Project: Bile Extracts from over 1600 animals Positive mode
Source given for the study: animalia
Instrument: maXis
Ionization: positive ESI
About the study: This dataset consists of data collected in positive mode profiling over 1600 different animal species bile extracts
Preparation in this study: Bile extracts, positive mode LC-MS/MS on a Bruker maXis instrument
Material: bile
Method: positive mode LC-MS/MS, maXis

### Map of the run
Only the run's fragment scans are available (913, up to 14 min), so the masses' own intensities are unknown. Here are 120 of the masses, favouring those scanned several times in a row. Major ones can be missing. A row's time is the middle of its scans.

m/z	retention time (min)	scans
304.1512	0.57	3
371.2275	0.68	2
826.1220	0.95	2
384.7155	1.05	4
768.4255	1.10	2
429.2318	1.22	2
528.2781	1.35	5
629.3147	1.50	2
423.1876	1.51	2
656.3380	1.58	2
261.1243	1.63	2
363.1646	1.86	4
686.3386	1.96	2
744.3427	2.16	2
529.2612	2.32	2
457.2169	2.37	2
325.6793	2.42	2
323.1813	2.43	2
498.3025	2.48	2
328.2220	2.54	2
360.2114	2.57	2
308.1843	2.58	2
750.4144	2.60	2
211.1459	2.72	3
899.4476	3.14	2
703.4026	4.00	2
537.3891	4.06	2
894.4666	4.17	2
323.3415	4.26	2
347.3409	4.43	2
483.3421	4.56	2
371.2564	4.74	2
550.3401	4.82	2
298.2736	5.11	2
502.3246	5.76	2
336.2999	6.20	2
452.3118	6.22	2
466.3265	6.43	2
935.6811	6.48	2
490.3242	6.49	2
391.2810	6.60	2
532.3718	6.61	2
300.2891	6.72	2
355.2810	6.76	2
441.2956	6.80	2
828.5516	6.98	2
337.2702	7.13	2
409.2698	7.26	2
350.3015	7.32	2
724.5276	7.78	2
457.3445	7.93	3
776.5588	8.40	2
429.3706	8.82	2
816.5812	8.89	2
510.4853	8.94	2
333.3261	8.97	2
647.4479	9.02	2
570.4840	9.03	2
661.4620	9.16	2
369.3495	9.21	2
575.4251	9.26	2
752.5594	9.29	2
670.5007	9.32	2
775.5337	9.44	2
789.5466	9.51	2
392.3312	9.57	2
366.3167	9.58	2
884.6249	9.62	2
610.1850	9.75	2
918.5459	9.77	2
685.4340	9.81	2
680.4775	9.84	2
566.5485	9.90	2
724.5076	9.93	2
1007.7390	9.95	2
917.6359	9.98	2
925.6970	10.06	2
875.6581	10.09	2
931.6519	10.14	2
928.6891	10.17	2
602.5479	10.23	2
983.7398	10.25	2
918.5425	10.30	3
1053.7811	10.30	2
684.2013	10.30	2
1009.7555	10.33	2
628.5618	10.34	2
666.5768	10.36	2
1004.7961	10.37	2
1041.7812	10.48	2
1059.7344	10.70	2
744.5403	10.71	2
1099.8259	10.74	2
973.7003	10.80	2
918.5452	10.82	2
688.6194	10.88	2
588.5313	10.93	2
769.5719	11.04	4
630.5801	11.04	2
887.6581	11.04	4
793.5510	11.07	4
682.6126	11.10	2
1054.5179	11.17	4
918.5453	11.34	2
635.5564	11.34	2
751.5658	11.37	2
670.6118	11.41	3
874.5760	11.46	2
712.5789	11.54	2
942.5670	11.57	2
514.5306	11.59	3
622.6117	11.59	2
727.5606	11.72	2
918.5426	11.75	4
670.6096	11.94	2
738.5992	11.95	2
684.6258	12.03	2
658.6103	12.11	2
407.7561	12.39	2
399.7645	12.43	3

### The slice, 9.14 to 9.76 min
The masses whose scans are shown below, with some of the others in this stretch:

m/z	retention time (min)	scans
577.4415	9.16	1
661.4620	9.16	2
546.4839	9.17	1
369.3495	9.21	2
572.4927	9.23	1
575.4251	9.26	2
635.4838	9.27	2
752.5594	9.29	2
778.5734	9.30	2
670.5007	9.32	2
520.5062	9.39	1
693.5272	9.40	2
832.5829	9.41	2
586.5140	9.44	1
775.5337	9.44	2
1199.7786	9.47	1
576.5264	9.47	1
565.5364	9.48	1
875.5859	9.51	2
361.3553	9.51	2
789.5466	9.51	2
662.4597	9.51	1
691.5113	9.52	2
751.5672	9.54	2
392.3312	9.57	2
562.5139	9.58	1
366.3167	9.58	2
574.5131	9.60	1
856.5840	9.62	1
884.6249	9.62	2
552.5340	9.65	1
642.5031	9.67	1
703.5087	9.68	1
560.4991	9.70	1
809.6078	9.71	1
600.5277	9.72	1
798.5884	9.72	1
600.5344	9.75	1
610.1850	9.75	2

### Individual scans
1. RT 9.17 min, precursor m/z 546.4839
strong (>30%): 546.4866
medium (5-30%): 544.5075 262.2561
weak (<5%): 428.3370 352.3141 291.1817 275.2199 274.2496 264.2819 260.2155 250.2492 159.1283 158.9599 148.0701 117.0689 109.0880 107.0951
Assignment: Probably Cer 35:4;O2, C35H63NO3, as [M+H]+.

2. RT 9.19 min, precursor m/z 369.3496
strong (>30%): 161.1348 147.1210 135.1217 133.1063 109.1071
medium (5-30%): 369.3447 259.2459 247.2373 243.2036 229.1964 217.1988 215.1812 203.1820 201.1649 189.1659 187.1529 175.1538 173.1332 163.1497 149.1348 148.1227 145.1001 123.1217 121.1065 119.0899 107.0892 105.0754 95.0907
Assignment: Composition C27H45+; not identified further. Some main peaks are unassigned, so the spectrum may be mixed.

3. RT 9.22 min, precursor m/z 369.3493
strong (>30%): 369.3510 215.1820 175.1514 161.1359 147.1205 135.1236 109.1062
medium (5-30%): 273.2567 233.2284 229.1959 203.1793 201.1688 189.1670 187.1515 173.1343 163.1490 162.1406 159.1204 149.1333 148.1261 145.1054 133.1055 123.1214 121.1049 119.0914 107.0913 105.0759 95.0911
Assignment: Ion formula probably C27H45+. Some main peaks are unassigned, so the spectrum may be mixed.

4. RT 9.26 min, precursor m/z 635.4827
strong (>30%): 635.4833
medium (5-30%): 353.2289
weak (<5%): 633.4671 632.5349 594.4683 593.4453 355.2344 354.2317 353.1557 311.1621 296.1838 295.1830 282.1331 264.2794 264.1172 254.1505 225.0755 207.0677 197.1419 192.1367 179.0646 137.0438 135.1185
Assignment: Likely formula C36H68O7 ([M+Na]+, ion C36H68NaO7+). This scan alone may not settle the call.
Peak formulas, by exact mass:
- 135.1185: C10H15+
- 137.0438: C4H9O5+
- 207.0677: C11H11O4+
- 353.2289: C18H34NaO5+
- 593.4453: C33H62NaO7+ (C3H6 lost)
- 635.4833: C36H68NaO7+ (precursor)

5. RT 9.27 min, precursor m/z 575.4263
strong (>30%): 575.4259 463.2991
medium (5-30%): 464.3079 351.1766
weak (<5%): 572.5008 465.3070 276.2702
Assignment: Ion formula probably C33H60NaO6+. This scan alone may not settle the call.

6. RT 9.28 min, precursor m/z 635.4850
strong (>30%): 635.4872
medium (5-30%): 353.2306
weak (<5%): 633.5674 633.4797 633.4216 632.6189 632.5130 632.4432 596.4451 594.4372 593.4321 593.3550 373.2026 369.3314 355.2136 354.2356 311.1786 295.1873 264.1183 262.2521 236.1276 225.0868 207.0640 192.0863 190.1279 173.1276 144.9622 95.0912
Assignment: Likely formula C36H68O7 ([M+Na]+, ion C36H68NaO7+). This scan alone may not settle the call.
Peak formulas, by exact mass:
- 207.0640: C9H12NaO4+
- 295.1873: C15H28NaO4+
- 353.2306: C18H34NaO5+
- 635.4872: C36H68NaO7+ (precursor)

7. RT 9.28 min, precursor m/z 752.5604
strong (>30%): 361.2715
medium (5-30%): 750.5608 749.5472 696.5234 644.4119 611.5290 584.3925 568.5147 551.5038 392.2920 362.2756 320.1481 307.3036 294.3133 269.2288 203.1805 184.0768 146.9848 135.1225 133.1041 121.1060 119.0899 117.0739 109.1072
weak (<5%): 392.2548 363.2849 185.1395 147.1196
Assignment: Composition C43H79NO7P+; not identified further.

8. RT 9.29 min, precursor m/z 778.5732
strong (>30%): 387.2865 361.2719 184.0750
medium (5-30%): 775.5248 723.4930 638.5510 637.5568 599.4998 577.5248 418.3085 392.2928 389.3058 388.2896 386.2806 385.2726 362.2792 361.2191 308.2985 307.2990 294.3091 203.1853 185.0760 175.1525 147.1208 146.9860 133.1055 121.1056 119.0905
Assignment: Composition C45H81NO7P+; not identified further. Likely class: Glycerophospholipids.
Peak formulas, by exact mass:
- 146.9860: C4H4O4P+
- 307.2990: C21H39O+
- 308.2985: C20H38NO+
- 361.2191: C25H29O2+
- 386.2806: C21H41NO3P+
- 389.3058: C25H41O3+
- 392.2928: C20H43NO4P+
- 418.3085: C22H45NO4P+

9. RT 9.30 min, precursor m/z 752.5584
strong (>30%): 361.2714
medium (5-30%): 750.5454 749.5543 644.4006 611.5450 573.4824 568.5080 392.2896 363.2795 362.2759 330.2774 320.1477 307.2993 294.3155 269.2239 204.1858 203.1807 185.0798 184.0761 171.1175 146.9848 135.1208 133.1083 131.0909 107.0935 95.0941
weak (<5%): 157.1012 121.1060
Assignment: Composition C43H79NO7P+; not identified further.

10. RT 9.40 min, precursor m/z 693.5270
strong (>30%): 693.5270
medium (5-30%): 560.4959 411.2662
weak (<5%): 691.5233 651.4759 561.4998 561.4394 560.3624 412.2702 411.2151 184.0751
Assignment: Reads as inorganic or metal-containing ion. This scan alone may not settle the call.

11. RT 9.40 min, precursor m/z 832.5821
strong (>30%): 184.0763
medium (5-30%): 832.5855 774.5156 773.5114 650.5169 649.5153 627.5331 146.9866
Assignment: Ion formula probably C46H84NNaO8P+.
Peak formulas, by exact mass:
- 184.0763: C12H10NO+
- 773.5114: C43H75NaO8P+ (C3H9N lost)
- 832.5855: C46H84NNaO8P+ (precursor)

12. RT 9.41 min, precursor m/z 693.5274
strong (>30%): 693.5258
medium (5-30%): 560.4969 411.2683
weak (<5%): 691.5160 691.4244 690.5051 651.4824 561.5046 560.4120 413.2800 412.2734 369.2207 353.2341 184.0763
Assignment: Reads as inorganic or metal-containing ion. This scan alone may not settle the call.

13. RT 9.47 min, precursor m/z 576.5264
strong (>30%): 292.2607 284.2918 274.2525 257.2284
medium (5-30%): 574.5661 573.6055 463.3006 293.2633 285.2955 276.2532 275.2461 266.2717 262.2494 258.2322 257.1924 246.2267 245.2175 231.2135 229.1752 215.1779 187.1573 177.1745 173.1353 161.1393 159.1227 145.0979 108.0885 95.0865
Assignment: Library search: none. No confident formula. By mass alone: 161.1393 C6H17N4O+, 95.0865 C7H11+.

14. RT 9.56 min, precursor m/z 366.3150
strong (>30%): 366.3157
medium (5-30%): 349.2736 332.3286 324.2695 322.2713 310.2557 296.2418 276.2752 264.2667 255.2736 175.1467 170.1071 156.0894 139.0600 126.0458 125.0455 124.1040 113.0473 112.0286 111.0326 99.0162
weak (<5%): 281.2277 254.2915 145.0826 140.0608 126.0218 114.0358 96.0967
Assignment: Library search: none. No confident formula. Mass differences fit H2S to 332.3286, C3H6 to 324.2695, C4H8 to 310.2557.

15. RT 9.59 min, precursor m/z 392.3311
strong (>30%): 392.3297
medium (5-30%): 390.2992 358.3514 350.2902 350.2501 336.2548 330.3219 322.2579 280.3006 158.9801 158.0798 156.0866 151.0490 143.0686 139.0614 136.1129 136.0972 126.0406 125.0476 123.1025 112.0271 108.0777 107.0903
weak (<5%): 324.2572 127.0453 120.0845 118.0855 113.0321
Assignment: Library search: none. No confident formula. By mass alone: 136.1129 C9H14N+, 136.0972 C5H14NO3+.

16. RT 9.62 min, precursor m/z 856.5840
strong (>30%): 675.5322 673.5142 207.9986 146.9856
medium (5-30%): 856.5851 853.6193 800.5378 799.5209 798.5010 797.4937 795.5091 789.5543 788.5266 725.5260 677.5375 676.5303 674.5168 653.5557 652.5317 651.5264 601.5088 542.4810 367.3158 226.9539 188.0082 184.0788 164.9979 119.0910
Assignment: Likely formula C48H84NO8P ([M+Na]+, ion C48H84NNaO8P+). Likely class: Glycerophospholipids. This scan alone may not settle the call.
Peak formulas, by exact mass:
- 146.9856: C4H4O4P+
- 188.0082: C4H8NNaO4P+
- 207.9986: C3H8NNaO6P+
- 856.5851: C48H84NNaO8P+ (precursor)

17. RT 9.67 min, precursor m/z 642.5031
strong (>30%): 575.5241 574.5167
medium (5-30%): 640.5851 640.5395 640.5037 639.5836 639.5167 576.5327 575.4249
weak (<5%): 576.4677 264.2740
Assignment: Reads as inorganic or metal-containing ion. This scan alone may not settle the call.

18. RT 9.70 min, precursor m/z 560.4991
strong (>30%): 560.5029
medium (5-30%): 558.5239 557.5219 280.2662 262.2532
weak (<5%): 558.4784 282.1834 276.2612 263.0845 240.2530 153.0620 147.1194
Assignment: Tentatively the lipid Cer 36:4;O2 (C36H65NO3, [M+H]+).

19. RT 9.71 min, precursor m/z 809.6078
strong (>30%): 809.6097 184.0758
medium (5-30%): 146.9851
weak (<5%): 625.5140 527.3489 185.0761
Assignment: Tentatively the lipid PC 34:1;O2 (C42H82NO10P, [M+NH4]+).
Peak formulas, by exact mass:
- 146.9851: C4H4O4P+
- 184.0758: C12H10NO+
- 527.3489: C24H52N2O8P+
- 625.5140: C36H69N2O6+
- 809.6097: C42H86N2O10P+ (precursor)

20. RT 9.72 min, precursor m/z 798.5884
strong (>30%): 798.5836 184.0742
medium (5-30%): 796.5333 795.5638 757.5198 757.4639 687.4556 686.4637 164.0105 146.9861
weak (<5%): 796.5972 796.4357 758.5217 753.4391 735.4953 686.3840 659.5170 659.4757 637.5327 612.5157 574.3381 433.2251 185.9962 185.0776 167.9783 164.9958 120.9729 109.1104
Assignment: Ion formula probably C45H83NO8P+. The selected precursor is its M+2 isotope peak.

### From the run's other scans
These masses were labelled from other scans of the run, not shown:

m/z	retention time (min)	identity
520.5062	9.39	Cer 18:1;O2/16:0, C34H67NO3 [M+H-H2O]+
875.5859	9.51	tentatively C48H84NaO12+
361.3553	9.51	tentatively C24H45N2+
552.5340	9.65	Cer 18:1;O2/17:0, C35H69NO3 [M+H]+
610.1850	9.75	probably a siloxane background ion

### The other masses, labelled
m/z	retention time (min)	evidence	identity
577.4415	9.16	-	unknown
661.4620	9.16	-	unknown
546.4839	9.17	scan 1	likely Cer 35:4;O2, C35H63NO3 [M+H]+
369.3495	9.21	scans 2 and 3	probably C27H45+ (the spectrum may be mixed)
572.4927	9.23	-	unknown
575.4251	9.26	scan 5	tentatively C33H60NaO6+
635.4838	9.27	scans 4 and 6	probably C36H68O7 [M+Na]+
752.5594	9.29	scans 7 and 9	probably C43H79NO7P+
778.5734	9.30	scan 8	C45H81NO7P+
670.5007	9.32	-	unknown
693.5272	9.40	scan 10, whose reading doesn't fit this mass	unknown
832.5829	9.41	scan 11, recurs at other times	tentatively C46H84NNaO8P+ (perhaps background, or a peak's tail)
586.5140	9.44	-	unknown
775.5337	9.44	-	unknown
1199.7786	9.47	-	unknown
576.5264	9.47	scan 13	unknown
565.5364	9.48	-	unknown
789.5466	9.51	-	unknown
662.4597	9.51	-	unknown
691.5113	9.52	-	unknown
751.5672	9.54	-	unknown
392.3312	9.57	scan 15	unknown
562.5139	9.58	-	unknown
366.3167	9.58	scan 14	unknown
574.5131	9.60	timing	probably [M+Na]+ of the molecule that gives 552.5340 (Cer 18:1;O2/17:0)
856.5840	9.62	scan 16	probably C48H84NO8P [M+Na]+
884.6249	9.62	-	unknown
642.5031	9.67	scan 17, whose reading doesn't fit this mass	unknown
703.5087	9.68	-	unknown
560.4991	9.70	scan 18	tentatively Cer 36:4;O2, C36H65NO3 [M+H]+
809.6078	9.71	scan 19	tentatively PC 34:1;O2, C42H82NO10P [M+NH4]+
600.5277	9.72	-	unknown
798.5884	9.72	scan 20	perhaps an isotope peak of C45H83NO8P+
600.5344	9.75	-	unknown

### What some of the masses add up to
- At 9.65 min, 2 masses probably come from one molecule, Cer 18:1;O2/17:0 (C35H69NO3): 552.5340 [M+H]+ and 574.5131 [M+Na]+.